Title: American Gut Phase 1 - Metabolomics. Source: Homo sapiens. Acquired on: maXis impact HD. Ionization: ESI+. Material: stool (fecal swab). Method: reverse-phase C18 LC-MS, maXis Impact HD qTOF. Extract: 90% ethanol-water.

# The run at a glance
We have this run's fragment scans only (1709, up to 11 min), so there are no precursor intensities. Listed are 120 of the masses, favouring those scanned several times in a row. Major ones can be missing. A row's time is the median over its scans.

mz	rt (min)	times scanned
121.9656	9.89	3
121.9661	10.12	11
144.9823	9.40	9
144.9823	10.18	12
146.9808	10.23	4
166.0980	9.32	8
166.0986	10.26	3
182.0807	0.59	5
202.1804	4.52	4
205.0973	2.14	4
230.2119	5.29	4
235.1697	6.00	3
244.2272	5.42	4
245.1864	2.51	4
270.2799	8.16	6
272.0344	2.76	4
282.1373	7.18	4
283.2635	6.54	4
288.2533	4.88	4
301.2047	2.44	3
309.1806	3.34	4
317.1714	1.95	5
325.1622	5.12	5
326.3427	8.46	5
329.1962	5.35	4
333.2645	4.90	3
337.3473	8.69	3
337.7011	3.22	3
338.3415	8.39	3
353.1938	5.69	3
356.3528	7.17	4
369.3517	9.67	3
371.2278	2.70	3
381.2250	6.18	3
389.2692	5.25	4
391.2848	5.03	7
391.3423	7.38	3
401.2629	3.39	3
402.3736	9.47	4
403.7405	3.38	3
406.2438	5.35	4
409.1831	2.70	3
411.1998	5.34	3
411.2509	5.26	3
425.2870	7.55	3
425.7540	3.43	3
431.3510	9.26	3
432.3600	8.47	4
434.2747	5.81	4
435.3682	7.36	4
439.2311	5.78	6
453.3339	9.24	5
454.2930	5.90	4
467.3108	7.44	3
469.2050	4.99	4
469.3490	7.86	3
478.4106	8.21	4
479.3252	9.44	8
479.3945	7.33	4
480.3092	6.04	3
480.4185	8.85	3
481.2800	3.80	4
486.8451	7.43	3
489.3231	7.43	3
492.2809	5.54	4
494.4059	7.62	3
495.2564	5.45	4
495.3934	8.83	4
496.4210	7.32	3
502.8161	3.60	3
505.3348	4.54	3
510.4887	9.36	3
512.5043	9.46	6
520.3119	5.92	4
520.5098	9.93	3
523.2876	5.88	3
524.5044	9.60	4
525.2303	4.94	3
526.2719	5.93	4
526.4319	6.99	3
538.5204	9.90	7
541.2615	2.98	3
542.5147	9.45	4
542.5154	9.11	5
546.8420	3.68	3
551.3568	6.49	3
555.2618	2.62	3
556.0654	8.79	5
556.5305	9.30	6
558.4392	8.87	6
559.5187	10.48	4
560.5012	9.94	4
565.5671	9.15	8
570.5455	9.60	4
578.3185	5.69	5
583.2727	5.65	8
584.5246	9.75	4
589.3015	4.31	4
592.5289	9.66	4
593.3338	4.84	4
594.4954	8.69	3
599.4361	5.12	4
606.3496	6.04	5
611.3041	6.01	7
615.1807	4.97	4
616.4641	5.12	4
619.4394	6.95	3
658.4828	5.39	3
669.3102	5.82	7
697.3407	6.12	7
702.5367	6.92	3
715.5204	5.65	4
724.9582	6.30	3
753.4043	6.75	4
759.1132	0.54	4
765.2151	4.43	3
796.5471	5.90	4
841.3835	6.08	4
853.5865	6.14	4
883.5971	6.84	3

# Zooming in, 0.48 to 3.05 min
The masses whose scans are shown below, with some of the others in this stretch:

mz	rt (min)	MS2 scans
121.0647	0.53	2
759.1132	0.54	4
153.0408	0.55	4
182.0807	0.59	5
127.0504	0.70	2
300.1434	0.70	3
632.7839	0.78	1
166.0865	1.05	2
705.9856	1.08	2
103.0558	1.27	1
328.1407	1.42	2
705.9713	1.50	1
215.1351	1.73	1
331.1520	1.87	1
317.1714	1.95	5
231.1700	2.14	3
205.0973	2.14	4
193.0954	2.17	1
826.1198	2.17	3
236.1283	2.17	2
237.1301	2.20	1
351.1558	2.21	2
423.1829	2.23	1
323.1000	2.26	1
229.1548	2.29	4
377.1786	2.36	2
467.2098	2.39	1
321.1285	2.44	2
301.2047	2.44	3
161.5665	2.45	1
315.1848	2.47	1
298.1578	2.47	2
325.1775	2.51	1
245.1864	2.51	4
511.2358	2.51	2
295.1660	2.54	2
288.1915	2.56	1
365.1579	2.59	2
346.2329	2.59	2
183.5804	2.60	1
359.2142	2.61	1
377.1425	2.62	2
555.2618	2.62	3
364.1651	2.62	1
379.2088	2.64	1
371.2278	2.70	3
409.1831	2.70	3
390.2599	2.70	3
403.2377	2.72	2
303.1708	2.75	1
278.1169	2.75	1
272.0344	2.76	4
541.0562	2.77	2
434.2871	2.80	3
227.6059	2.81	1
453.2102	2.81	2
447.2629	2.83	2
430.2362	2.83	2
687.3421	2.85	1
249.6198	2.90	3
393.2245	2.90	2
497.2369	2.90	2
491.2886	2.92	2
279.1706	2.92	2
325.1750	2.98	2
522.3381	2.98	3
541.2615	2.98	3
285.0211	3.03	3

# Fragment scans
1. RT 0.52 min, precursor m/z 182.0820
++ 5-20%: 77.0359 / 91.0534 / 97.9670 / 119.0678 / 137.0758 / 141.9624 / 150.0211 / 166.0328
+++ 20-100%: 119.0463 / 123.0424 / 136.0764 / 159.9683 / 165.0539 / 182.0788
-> [M+H]+ of C9H11NO3, probably Tyrosine, NC(Cc1ccc(O)cc1)C(=O)O. Class: Carboxylic acids and derivatives. This scan alone may not settle the call.
Peak assignments: 91.0534 C7H7+ benzyl/tropylium | 136.0764 C8H10NO+ tyrosine immonium | 165.0539 C9H9O3+ (NH3 lost) | 182.0788 C9H12NO3+ (precursor)
Chance of each structure for C9H11NO3 [M+H]+: Tyrosine, NC(Cc1ccc(O)cc1)C(=O)O (0.76) | other (0.24)

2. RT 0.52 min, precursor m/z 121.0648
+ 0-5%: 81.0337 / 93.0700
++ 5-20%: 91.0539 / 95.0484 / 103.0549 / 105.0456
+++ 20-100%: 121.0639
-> The ion is C8H9O+.
Peak assignments: 81.0337 C5H5O+ (C3H4 lost) | 91.0539 C7H7+ (CH2O lost) | 93.0700 C7H9+ (CO lost) | 95.0484 C6H7O+ (C2H2 lost) | 103.0549 C8H7+ (H2O lost) | 121.0639 C8H9O+ (precursor)

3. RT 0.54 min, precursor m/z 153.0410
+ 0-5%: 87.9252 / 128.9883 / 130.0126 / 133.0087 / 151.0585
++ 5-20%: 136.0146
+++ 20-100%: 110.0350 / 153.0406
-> Tentatively Oxypurinol, O=c1nc2[nH][nH]cc-2c(=O)[nH]1 (C5H4N4O2, [M+H]+).
Peak assignments: 110.0350 C4H4N3O+ (HNCO lost) | 153.0406 C5H5N4O2+ (precursor)
Chance of each structure for C5H4N4O2 [M+H]+: Oxypurinol, O=c1nc2[nH][nH]cc-2c(=O)[nH]1 (0.61) | other (0.39)

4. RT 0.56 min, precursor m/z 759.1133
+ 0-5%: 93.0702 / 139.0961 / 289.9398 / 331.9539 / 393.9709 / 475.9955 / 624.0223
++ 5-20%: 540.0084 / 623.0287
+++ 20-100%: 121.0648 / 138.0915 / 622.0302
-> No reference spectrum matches. No confident formula. By mass alone: 138.0915 C8H12NO+, 121.0648 C8H9O+.

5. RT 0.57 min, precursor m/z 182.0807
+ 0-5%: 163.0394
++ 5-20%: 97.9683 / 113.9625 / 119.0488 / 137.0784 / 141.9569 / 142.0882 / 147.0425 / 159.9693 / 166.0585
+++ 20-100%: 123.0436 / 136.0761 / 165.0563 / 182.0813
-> Best structure, with high confidence: Tyrosine, NC(Cc1ccc(O)cc1)C(=O)O (C9H11NO3, [M+H]+). Class: Carboxylic acids and derivatives. This scan alone may not settle the call.
Peak assignments: 119.0488 C8H7O+ (CH5NO2 lost) | 123.0436 C7H7O2+ (C2H5NO lost) | 136.0761 C8H10NO+ tyrosine immonium | 182.0813 C9H12NO3+ (precursor)
Chance of each structure for C9H11NO3 [M+H]+: Tyrosine, NC(Cc1ccc(O)cc1)C(=O)O (0.90) | other (0.10)

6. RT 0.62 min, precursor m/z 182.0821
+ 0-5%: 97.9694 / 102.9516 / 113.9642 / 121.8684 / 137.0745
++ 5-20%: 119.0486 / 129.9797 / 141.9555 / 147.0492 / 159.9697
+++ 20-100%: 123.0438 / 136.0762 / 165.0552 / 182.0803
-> [M+H]+ of C9H11NO3, probably Tyrosine, NC(Cc1ccc(O)cc1)C(=O)O. This scan alone may not settle the call.
Peak assignments: 119.0486 C8H7O+ (CH5NO2 lost) | 123.0438 C7H7O2+ (C2H5NO lost) | 136.0762 C8H10NO+ tyrosine immonium | 165.0552 C9H9O3+ (NH3 lost) | 182.0803 C9H12NO3+ (precursor)
Chance of each structure for C9H11NO3 [M+H]+: Tyrosine, NC(Cc1ccc(O)cc1)C(=O)O (0.70) | other (0.30)

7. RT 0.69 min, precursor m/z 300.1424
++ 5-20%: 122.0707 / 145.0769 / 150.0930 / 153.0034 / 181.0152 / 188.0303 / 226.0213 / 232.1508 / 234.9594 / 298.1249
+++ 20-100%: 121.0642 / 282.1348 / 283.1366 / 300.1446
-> The ion is C12H23NNaO6+. Another ion of the same compound would help confirm this.

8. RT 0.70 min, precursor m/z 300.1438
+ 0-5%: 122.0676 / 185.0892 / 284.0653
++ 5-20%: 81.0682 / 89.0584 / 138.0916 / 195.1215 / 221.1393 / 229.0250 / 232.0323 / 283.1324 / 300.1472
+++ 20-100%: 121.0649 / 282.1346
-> Ion formula probably C12H23NNaO6+. Another ion of the same compound would help confirm this.

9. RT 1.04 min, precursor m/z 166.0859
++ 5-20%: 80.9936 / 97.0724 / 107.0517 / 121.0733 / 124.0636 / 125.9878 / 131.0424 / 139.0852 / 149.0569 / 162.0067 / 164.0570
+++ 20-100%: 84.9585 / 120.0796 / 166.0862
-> C9H12NO2+; most likely C9H11NO2 as [M+H]+. No structure assigned. This scan alone may not settle the call.
Peak assignments: 120.0796 C8H10N+ (CH2O2 lost) | 166.0862 C9H12NO2+ (precursor)
Chance of each structure: Cinnamic acid, O=C(O)C=Cc1ccccc1 as [M+NH4]+ (0.11) | Phenylalanine, NC(Cc1ccccc1)C(=O)O as [M+H]+ (0.04) | other (0.85)

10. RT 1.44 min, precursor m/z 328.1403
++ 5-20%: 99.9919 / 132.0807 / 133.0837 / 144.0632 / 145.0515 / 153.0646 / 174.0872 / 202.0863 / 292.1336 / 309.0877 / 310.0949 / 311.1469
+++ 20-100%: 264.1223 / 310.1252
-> Ion formula probably C16H18N5O3+.

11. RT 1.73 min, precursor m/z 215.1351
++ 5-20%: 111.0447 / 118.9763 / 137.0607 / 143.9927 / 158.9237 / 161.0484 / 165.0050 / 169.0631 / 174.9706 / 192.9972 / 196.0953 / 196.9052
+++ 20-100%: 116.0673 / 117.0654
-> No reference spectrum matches. No confident formula.

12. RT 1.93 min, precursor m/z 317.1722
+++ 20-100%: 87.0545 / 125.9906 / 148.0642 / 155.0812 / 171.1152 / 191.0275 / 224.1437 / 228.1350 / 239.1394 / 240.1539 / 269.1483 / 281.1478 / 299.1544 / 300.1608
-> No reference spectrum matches. No confident formula. Precursor loses C6H10O4 to 171.1152. By mass alone: 87.0545 C3H7N2O+.

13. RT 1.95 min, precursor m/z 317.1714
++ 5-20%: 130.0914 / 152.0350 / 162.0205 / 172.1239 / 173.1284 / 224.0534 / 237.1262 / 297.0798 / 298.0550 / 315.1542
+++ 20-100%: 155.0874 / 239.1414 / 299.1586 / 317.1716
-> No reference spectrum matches. No confident formula.

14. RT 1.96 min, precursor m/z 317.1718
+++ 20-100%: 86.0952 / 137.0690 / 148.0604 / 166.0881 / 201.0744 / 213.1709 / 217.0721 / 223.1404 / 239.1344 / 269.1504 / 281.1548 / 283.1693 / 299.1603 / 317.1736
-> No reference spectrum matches. No confident formula. Precursor loses H2O to 299.1603.

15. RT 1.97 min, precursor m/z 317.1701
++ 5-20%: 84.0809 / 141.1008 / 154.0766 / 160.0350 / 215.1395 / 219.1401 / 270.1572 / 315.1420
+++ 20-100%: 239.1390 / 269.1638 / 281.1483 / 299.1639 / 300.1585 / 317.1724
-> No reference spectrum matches. No confident formula. Precursor loses 2 H2O to 281.1483. By mass alone: 84.0809 C5H10N+. Often a marker: 84.0809 (lysine or pipecolate immonium); isomers are possible.

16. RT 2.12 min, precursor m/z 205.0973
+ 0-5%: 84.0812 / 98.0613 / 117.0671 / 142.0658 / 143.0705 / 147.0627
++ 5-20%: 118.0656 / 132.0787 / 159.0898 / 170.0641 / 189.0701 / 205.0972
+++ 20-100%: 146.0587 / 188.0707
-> [M+H]+ of C11H12N2O2, probably Tryptophan, NC(Cc1c[nH]c2ccccc12)C(=O)O. Class: Indoles and derivatives. This scan alone may not settle the call.
Peak assignments: 118.0656 C8H8N+ (piece *c1c[nH]c2ccccc12) | 188.0707 C11H10NO2+ (NH3 lost) | 205.0972 C11H13N2O2+ (precursor)
Chance of each structure for C11H12N2O2 [M+H]+: Tryptophan, NC(Cc1c[nH]c2ccccc12)C(=O)O (0.84) | other (0.16)

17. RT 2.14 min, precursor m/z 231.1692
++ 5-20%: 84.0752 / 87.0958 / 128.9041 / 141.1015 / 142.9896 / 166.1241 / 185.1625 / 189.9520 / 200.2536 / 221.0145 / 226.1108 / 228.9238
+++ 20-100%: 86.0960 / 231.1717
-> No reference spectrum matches. Candidate ion formulas, none certain: C11H23N2O3+, score 0.16. By mass alone: 86.0960 C5H12N+. Often a marker: 86.0960 (leucine or isoleucine immonium); isomers are possible.

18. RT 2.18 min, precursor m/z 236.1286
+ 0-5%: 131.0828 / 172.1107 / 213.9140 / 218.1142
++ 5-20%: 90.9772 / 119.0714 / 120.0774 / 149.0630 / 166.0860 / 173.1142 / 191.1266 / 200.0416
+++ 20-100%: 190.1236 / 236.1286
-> The ion is C13H18NO3+. This scan alone may not settle the call.

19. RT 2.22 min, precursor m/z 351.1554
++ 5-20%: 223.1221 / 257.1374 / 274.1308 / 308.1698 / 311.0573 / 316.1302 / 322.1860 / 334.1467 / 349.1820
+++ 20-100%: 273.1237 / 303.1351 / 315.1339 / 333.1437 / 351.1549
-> Ion formula probably C17H23N2O6+. This scan alone may not settle the call.
Peak assignments: 223.1221 C15H15N2+ | 257.1374 C13H21O5+ (C4H2N2O lost) | 273.1237 C15H17N2O3+ (C2H6O3 lost) | 274.1308 C15H18N2O3+• | 303.1351 C16H19N2O4+ (CH4O2 lost) | 315.1339 C17H19N2O4+ (2 H2O lost) | 333.1437 C17H21N2O5+ (H2O lost) | 351.1549 C17H23N2O6+ (precursor)

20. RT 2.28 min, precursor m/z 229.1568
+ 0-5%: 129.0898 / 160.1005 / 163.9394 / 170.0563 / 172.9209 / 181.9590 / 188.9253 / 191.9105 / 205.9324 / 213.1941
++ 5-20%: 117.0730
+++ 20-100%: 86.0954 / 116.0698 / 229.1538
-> C11H21N2O3+; most likely C11H20N2O3 as [M+H]+. No structure assigned. Class: Carboxylic acids and derivatives.
Peak assignments: 86.0954 C5H12N+ | 116.0698 C5H10NO2+ | 229.1538 C11H21N2O3+ (precursor)
Chance of each structure for C11H20N2O3 [M+H]+: H-Ile-Pro-OH, CCC(C)C(N)C(=O)N1CCCC1C(=O)O (0.12) | Leucylproline, CC(C)CC(N)C(=O)N1CCCC1C(=O)O (0.06) | other (0.82)

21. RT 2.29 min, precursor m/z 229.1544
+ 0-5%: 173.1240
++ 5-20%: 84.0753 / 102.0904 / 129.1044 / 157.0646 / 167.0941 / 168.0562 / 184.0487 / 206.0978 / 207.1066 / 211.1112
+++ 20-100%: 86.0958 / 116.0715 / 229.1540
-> C11H21N2O3+; most likely C11H20N2O3 as [M+H]+. No structure assigned.

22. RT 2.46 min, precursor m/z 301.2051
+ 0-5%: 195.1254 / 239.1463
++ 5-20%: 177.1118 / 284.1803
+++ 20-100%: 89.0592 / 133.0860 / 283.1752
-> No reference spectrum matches. No confident formula. By mass alone: 89.0592 C4H9O2+. Often a marker: 89.0592 (polyethylene glycol unit); isomers are possible.

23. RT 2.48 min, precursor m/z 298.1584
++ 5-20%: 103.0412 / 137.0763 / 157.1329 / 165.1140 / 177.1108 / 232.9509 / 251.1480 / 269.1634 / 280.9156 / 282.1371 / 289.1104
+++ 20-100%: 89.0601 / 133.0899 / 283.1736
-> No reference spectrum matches. No confident formula. By mass alone: 89.0601 C4H9O2+. Often a marker: 89.0601 (polyethylene glycol unit); isomers are possible.

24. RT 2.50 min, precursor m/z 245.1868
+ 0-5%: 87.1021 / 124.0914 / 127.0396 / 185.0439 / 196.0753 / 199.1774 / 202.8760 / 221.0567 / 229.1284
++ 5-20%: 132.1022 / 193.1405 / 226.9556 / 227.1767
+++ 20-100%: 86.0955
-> [M+H]+ of C12H24N2O3; a weak lead is Leucylleucine, CC(C)CC(N)C(=O)NC(CC(C)C)C(=O)O or something close to it. Class: Carboxylic acids and derivatives. This scan alone may not settle the call.
Peak assignments: 86.0955 C5H12N+ | 127.0396 C6H7O3+ | 132.1022 C6H14NO2+
Chance of each structure for C12H24N2O3 [M+H]+: Leucylleucine, CC(C)CC(N)C(=O)NC(CC(C)C)C(=O)O (0.24) | H-Leu-Ile-OH, CCC(C)C(NC(=O)C(N)CC(C)C)C(=O)O (0.06) | 2-[[(2S)-2-amino-4-methylpentanoyl]amino]hexanoic acid, CCCCC(NC(=O)C(N)CC(C)C)C(=O)O (0.05) | H-Ile-Leu-OH, CCC(C)C(N)C(=O)NC(CC(C)C)C(=O)O (0.03) | other (0.62)

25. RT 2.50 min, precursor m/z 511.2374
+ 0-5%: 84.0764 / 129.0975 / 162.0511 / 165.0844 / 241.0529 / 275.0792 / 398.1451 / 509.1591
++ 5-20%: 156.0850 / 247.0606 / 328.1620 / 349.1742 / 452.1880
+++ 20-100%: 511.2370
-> Ion formula probably C20H40NaO13+. Another ion of the same compound would help confirm this.

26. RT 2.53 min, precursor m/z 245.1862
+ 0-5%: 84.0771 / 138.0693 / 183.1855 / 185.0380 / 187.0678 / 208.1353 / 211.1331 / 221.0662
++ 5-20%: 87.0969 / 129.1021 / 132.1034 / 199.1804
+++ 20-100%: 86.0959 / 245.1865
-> C12H25N2O3+; most likely C12H24N2O3 as [M+H]+. No structure assigned. Class: Carboxylic acids and derivatives. This scan alone may not settle the call.
Peak assignments: 86.0959 C5H12N+ | 129.1021 C6H13N2O+ | 199.1804 C11H23N2O+ (CH2O2 lost) | 245.1865 C12H25N2O3+ (precursor)
Chance of each structure for C12H24N2O3 [M+H]+: Leucylleucine, CC(C)CC(N)C(=O)NC(CC(C)C)C(=O)O (0.24) | H-Leu-Ile-OH, CCC(C)C(NC(=O)C(N)CC(C)C)C(=O)O (0.07) | 2-[[(2S)-2-amino-4-methylpentanoyl]amino]hexanoic acid, CCCCC(NC(=O)C(N)CC(C)C)C(=O)O (0.06) | H-Ile-Leu-OH, CCC(C)C(N)C(=O)NC(CC(C)C)C(=O)O (0.03) | other (0.60)

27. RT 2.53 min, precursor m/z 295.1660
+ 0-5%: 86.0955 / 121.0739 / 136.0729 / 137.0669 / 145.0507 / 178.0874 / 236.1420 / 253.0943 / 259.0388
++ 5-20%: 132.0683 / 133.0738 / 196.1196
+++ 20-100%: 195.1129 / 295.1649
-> Ion formula probably C15H23N2O4+. This scan alone may not settle the call.
Peak assignments: 86.0955 C5H12N+ | 132.0683 C8H8N2+• | 195.1129 C10H15N2O2+ | 196.1196 C10H16N2O2+• | 295.1649 C15H23N2O4+ (precursor)

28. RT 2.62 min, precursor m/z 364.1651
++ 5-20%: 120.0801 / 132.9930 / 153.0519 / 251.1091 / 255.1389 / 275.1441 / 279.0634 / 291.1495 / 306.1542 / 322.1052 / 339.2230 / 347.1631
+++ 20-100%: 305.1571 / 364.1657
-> Ion formula probably C21H22N3O3+.

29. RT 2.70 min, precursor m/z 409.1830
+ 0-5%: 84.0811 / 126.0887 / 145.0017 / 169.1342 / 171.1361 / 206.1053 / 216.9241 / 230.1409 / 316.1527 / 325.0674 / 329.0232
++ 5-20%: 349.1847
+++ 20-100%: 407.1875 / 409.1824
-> The ion is C16H34KO9+. Another ion of the same compound would help confirm this.

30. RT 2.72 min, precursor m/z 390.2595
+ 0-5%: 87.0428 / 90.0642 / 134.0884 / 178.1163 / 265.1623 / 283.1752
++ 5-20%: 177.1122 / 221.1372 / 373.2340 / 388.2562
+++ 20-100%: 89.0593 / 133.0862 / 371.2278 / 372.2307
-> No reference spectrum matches. No confident formula. By mass alone: 89.0593 C4H9O2+. Often a marker: 89.0593 (polyethylene glycol unit); isomers are possible.

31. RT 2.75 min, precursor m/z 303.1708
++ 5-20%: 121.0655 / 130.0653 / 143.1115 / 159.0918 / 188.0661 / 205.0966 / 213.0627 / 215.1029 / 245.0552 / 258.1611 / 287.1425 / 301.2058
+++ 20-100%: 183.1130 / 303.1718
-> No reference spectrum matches. No confident formula. By mass alone: 130.0653 C9H8N+, 121.0655 C8H9O+. Often a marker: 130.0653 (indole methylene); isomers are possible.

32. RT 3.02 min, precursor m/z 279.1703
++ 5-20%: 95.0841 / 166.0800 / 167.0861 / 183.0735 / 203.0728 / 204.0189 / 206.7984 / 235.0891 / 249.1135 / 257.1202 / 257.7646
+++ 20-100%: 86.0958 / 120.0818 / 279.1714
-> C15H23N2O3+; most likely C15H22N2O3 as [M+H]+. No structure assigned.

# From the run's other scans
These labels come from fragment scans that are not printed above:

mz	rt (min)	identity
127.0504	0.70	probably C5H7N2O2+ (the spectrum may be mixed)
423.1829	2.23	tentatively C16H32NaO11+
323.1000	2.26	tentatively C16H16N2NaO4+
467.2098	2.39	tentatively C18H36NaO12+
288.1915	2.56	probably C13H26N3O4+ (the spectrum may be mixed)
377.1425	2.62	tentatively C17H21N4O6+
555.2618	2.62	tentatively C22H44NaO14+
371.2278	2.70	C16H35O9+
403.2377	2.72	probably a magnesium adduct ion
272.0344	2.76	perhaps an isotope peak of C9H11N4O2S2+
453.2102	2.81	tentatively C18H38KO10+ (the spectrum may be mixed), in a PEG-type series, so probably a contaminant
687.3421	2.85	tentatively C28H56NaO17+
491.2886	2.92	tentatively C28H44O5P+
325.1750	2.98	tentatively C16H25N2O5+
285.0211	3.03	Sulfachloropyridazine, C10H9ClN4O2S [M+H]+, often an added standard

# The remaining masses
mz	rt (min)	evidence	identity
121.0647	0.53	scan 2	C8H9O+
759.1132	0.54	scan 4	not assigned
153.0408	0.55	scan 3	tentatively Oxypurinol, C5H4N4O2 [M+H]+
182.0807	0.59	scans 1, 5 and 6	likely Tyrosine, C9H11NO3 [M+H]+
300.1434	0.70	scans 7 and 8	probably C12H23NNaO6+
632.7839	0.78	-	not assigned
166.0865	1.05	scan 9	probably C9H11NO2 [M+H]+
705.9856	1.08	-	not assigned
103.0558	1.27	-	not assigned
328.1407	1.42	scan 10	tentatively C16H18N5O3+
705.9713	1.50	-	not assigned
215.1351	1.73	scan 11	not assigned
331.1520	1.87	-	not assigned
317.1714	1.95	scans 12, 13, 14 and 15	not assigned
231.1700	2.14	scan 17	not assigned
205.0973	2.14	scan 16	likely Tryptophan, C11H12N2O2 [M+H]+
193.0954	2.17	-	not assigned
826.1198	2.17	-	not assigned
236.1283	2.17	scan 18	probably C13H18NO3+
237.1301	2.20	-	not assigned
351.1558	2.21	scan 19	tentatively C17H23N2O6+
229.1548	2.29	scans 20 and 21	probably C11H20N2O3 [M+H]+
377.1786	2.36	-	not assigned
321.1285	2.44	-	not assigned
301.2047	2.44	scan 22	not assigned
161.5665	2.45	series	probably an ethoxylated polymer, in a series 44.026 Da apart in neutral mass
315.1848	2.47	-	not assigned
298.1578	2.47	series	probably an ethoxylated polymer, in a series 44.026 Da apart in neutral mass
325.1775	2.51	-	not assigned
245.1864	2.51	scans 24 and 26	tentatively Leucylleucine or an isomer, C12H24N2O3 [M+H]+
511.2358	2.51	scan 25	tentatively C20H40NaO13+
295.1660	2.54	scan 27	tentatively C15H23N2O4+
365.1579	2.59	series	probably an ethoxylated polymer, in a series 44.026 Da apart in neutral mass
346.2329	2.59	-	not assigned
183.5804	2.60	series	probably an ethoxylated polymer, in a series 44.026 Da apart in neutral mass
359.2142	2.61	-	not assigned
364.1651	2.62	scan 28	tentatively C21H22N3O3+
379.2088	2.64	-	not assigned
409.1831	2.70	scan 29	probably C16H34KO9+, in a PEG-type series, so probably a contaminant
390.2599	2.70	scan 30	not assigned
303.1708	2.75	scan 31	not assigned
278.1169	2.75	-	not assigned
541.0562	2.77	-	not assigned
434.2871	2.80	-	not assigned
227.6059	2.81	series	probably an ethoxylated polymer, in a series 44.026 Da apart in neutral mass
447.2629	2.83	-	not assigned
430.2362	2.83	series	probably an ethoxylated polymer, in a series 44.026 Da apart in neutral mass
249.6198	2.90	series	probably an ethoxylated polymer, in a series 44.026 Da apart in neutral mass
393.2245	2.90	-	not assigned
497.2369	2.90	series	probably an ethoxylated polymer, in a series 44.026 Da apart in neutral mass
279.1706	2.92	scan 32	probably C15H22N2O3 [M+H]+
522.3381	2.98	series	probably an ethoxylated polymer, in a series 44.026 Da apart in neutral mass
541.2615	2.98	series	probably an ethoxylated polymer, in a series 44.026 Da apart in neutral mass